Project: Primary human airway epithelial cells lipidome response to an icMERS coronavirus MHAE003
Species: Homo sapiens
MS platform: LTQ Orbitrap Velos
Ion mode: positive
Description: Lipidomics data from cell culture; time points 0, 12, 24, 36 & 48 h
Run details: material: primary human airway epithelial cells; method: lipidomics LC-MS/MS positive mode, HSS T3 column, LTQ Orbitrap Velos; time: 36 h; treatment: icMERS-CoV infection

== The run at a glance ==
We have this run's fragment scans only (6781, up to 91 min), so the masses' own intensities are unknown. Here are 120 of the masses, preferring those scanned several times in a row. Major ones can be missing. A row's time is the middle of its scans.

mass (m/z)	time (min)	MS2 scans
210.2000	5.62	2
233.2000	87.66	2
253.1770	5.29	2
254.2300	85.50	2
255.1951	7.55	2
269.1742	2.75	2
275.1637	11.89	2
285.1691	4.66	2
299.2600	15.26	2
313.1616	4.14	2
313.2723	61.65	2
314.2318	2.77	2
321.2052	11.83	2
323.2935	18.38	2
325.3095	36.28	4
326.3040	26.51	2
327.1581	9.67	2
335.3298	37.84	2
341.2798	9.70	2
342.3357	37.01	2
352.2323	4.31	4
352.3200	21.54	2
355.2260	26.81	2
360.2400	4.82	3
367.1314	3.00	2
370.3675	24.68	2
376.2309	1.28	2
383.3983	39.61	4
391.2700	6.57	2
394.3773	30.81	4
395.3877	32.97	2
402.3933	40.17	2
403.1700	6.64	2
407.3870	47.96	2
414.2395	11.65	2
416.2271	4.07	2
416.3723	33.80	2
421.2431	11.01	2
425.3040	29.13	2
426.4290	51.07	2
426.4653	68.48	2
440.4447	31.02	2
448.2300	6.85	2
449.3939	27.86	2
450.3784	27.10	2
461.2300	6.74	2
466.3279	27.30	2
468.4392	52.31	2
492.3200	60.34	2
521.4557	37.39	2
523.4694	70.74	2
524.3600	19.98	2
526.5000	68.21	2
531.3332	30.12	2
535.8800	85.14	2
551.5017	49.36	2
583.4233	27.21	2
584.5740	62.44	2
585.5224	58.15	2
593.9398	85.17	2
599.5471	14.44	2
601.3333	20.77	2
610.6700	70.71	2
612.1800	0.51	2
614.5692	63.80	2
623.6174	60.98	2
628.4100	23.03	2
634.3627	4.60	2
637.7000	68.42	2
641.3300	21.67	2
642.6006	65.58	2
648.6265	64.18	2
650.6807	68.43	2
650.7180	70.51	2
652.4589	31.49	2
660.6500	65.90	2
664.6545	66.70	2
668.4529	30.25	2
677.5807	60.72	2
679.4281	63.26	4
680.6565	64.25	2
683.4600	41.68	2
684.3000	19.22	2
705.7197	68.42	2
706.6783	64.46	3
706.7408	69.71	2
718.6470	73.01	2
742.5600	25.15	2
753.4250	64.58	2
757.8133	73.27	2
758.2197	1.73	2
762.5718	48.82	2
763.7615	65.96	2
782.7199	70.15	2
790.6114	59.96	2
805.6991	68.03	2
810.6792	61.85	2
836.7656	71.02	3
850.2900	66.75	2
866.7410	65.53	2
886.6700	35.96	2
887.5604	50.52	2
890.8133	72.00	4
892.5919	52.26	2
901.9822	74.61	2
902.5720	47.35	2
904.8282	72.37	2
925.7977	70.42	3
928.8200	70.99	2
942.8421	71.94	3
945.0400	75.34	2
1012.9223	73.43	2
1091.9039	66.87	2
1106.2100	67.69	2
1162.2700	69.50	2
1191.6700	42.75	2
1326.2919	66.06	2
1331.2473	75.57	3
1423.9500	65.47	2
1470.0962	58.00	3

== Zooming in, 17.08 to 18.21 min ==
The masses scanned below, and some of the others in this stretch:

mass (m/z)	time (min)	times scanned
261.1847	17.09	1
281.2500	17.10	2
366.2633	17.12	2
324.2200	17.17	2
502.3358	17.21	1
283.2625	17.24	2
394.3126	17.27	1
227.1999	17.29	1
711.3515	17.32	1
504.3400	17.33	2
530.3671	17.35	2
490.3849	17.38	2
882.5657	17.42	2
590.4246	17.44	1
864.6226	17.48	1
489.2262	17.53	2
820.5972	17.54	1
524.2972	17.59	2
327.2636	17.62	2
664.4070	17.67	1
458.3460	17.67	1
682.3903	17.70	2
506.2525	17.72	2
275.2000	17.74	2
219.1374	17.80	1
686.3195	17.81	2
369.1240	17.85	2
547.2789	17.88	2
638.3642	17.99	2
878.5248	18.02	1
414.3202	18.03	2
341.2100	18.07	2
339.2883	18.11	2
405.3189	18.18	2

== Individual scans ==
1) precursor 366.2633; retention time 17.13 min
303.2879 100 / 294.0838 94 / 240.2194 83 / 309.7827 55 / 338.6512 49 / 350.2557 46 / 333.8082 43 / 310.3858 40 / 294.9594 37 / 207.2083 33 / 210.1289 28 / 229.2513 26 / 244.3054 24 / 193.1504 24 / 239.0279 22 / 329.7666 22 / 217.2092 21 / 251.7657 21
Best ion formula, uncertain: C21H36NO4+. This scan alone may not settle the call. Some main peaks are unassigned, so the spectrum may be mixed.

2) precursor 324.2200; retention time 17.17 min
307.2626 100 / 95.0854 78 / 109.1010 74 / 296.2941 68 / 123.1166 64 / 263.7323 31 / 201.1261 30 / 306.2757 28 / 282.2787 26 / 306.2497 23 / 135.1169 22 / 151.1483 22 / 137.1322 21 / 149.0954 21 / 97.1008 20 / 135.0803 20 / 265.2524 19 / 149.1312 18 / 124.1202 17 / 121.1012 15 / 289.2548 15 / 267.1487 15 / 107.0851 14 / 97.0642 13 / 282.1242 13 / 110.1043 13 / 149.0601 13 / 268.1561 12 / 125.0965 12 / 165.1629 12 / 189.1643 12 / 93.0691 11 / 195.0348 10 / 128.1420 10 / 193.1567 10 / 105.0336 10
By mass alone: 165.1629 C12H21+, 151.1483 C11H19+, 137.1322 C10H17+, 135.1169 C10H15+, 123.1166 C9H15+, 121.1012 C9H13+, 109.1010 C8H13+, 107.0851 C8H11+, 97.1008 C7H13+, 95.0854 C7H11+, 93.0691 C7H9+.

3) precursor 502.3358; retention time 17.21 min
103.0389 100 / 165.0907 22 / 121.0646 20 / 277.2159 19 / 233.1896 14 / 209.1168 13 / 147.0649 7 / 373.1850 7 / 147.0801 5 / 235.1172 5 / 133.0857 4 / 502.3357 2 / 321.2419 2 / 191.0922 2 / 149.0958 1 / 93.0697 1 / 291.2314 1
Tentatively CC(C)(C)CC(C)(C)c1ccc(OCCOCCOCCOCCOCCOCC(=O)O)cc1 (C26H44O8, [M+NH4]+). Confidence 0.68. Likely class: Benzene and substituted derivatives.
Peak formulas, by exact mass:
  103.0389 = C4H7O3+
  121.0646 = C8H9O+
  133.0857 = C6H13O3+
  147.0649 = C6H11O4+
  147.0801 = C10H11O+
  165.0907 = C10H13O2+
  209.1168 = C12H17O3+
  233.1896 = C16H25O+
  235.1172 = C10H19O6+
  277.2159 = C18H29O2+
  373.1850 = C18H29O8+
  502.3357 = C26H48NO8+ precursor
Chance of each structure for C26H44O8 [M+NH4]+:
  CC(C)(C)CC(C)(C)c1ccc(OCCOCCOCCOCCOCCOCC(=O)O)cc1 0.68
  CCCCCC(C)(C)c1ccc(OCCOCCOCCOCCOCCOCC(=O)O)cc1 0.05
  CCCCCCCCc1ccc(OCCOCCOCCOCCOCCOCC(=O)O)cc1 0.04
  not listed 0.23

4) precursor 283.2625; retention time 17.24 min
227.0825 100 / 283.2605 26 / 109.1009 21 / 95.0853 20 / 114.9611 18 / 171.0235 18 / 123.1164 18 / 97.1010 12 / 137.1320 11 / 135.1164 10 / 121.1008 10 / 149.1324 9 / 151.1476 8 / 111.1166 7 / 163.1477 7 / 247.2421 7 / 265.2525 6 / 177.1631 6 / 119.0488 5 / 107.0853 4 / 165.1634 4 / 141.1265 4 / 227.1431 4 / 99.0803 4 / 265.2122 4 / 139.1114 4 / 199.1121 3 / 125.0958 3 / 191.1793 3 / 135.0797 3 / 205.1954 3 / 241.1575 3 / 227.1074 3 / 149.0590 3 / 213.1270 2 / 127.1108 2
Ion C18H35O2+, likely [M+H]+ of C18H34O2; structure open.

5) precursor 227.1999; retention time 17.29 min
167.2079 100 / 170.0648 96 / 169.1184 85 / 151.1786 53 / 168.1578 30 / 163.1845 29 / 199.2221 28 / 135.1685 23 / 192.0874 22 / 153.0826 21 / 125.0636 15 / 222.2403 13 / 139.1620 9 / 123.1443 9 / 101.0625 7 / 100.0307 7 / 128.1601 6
The ion is C14H27O2+. This scan alone may not settle the call. Some main peaks are unassigned, so the spectrum may be mixed.

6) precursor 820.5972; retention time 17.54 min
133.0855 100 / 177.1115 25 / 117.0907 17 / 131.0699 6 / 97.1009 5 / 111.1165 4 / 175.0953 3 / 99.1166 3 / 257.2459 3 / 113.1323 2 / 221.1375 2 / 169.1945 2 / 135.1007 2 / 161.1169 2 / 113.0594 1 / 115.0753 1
Ion C40H86NO15+, likely [M+NH4]+ of C40H82O15; structure open. Confidence 0.97. Likely class: Organooxygen compounds.
Peak formulas, by exact mass:
  97.1009 = C7H13+
  117.0907 = C6H13O2+
  131.0699 = C6H11O3+
  133.0855 = C6H13O3+
  177.1115 = C8H17O4+
Chance of each structure for C40H82O15 [M+NH4]+:
  CCCCCCCCCCCCOCCOCCOCCOCCOCCOCCOCCOCCOCCOCCOCCOCCOCCOCCO 0.45
  not listed 0.55

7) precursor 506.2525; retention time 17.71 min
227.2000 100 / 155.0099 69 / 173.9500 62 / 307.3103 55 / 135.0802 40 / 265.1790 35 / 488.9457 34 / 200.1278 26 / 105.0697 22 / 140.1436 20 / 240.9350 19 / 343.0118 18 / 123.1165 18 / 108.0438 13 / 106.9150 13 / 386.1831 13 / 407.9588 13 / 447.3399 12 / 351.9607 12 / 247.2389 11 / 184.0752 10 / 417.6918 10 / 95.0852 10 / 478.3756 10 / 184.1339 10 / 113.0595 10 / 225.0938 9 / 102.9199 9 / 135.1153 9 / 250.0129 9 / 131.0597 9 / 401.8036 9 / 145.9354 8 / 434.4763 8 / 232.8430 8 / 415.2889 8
By mass alone: 140.1436 C9H18N+, 131.0597 C8H7N2+, 123.1165 C9H15+, 105.0697 C8H9+, 95.0852 C7H11+.

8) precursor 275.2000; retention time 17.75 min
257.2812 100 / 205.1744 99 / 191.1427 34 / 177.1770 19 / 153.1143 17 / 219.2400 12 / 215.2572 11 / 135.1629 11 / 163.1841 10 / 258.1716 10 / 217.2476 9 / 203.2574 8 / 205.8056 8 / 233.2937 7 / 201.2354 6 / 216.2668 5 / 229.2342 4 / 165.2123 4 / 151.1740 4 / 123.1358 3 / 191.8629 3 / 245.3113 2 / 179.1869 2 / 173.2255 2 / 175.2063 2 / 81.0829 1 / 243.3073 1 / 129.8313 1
The ion is C18H27O2+. This scan alone may not settle the call. Some main peaks are unassigned, so the spectrum may be mixed.

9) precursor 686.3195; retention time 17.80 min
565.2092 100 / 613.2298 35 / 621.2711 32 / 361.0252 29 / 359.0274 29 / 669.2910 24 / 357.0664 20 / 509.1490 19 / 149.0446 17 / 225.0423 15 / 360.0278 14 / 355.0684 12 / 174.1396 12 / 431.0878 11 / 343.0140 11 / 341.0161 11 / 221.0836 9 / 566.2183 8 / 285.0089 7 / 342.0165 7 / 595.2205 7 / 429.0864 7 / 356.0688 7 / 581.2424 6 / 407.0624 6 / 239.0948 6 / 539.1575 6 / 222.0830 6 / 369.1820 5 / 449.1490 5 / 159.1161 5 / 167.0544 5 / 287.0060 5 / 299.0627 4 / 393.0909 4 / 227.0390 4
Losses from the precursor: NH3 to 669.2910.

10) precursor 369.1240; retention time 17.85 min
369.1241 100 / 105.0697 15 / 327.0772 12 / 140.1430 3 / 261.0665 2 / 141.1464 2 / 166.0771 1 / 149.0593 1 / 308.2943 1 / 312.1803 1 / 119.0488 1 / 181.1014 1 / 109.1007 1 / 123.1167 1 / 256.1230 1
Likely 2-Isopropylphenyl diphenyl phosphate, CC(C)c1ccccc1OP(=O)(Oc1ccccc1)Oc1ccccc1 (C21H21O4P, [M+H]+). Confidence 0.77.
Peak formulas, by exact mass:
  105.0697 = C8H9+
  109.1007 = C8H13+
  119.0488 = C8H7O+
  123.1167 = C9H15+
  181.1014 = C14H13+
  261.0665 = C14H14O3P+
  327.0772 = C18H16O4P+
  369.1241 = C21H22O4P+ precursor
Chance of each structure for C21H21O4P [M+H]+:
  2-Isopropylphenyl diphenyl phosphate, CC(C)c1ccccc1OP(=O)(Oc1ccccc1)Oc1ccccc1 0.77
  not listed 0.23

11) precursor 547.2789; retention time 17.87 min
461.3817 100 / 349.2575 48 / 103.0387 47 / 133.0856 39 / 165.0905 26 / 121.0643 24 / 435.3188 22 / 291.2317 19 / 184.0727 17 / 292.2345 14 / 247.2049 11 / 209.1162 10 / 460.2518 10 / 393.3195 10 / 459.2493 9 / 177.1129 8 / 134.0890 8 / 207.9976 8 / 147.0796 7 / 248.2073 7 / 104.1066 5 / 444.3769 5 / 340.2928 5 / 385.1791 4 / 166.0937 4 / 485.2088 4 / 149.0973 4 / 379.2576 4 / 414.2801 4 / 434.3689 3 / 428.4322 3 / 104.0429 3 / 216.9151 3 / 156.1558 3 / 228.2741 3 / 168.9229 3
By mass alone: 104.1066 C5H14NO+, 103.0387 C4H7O3+.

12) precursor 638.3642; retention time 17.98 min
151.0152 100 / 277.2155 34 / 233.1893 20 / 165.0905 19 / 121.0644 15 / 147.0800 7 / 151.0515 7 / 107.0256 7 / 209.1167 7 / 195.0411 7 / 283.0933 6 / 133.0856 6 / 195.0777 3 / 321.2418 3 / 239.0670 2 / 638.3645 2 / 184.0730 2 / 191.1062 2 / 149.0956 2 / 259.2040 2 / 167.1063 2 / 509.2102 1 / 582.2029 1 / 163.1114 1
Tentative formulas, best first: C30H57NO11P+ 0.19.

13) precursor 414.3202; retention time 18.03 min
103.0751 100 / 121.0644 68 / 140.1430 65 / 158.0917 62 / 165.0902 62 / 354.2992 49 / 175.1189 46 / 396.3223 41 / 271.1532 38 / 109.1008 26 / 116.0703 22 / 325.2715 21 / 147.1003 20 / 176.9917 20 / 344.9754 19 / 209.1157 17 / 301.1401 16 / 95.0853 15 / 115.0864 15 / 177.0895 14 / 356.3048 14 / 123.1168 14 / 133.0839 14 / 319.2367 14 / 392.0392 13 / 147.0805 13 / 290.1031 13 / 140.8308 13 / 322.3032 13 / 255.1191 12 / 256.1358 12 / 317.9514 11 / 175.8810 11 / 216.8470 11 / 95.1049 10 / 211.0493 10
Best ion formula, uncertain: C23H44NO5+. Confidence 0.59.
Peak formulas, by exact mass:
  95.0853 = C7H11+
  103.0751 = C5H11O2+
  109.1008 = C8H13+
  116.0703 = C5H10NO2+
  121.0644 = C8H9O+
  123.1168 = C9H15+
  140.1430 = C9H18N+
  147.0805 = C10H11O+
  147.1003 = C7H15O3+
  165.0902 = C10H13O2+
  177.0895 = C11H13O2+
  209.1157 = C12H17O3+
  271.1532 = C14H23O5+
  325.2715 = C20H37O3+
  354.2992 = C21H40NO3+

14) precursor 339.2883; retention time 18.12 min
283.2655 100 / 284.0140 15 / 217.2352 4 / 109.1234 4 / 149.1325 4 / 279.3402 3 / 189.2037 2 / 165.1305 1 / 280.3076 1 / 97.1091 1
Best ion formula, uncertain: C21H39O3+. This scan alone may not settle the call.

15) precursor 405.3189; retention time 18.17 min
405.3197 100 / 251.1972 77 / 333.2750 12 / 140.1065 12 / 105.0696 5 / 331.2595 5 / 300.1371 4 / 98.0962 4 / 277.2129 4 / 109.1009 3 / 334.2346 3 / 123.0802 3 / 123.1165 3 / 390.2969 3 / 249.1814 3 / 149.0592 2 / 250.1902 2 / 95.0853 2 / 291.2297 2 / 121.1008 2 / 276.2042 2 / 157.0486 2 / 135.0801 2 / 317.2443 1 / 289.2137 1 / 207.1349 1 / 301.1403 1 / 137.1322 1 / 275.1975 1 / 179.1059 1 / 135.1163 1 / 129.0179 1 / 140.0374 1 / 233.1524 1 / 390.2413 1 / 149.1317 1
By mass alone: 105.0696 C8H9+, 98.0962 C6H12N+.

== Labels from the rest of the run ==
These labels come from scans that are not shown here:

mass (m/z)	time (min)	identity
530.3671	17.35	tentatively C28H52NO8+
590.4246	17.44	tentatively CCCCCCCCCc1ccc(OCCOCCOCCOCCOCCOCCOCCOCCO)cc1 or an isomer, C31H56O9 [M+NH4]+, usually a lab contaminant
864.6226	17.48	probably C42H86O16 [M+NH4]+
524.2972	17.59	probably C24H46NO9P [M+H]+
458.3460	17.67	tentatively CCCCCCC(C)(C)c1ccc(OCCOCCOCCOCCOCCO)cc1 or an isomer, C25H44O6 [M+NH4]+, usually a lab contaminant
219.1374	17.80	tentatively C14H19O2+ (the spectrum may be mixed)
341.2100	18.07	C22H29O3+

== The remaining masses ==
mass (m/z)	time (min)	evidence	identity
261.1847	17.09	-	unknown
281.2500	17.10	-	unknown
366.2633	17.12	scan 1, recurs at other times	tentatively C21H36NO4+ (the spectrum may be mixed) (perhaps background, or a peak's tail)
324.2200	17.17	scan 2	unknown
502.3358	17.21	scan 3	tentatively CC(C)(C)CC(C)(C)c1ccc(OCCOCCOCCOCCOCCOCC(=O)O)cc1, C26H44O8 [M+NH4]+, usually a lab contaminant
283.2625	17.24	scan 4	probably C18H34O2 [M+H]+
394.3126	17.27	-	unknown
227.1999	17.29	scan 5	probably C14H27O2+ (the spectrum may be mixed)
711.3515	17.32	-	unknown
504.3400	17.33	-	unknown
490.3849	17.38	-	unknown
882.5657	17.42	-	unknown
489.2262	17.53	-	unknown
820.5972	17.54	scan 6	probably C40H82O15 [M+NH4]+
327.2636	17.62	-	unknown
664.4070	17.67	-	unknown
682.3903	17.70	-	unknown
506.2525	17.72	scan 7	unknown
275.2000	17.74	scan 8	probably C18H27O2+ (the spectrum may be mixed)
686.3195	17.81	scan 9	unknown
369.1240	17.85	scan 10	likely 2-Isopropylphenyl diphenyl phosphate, C21H21O4P [M+H]+, usually a lab contaminant
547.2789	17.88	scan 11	unknown
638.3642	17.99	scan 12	unknown
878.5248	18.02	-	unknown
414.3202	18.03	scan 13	tentatively C23H44NO5+
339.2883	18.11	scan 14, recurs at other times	tentatively C21H39O3+ (perhaps background, or a peak's tail)
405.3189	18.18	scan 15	unknown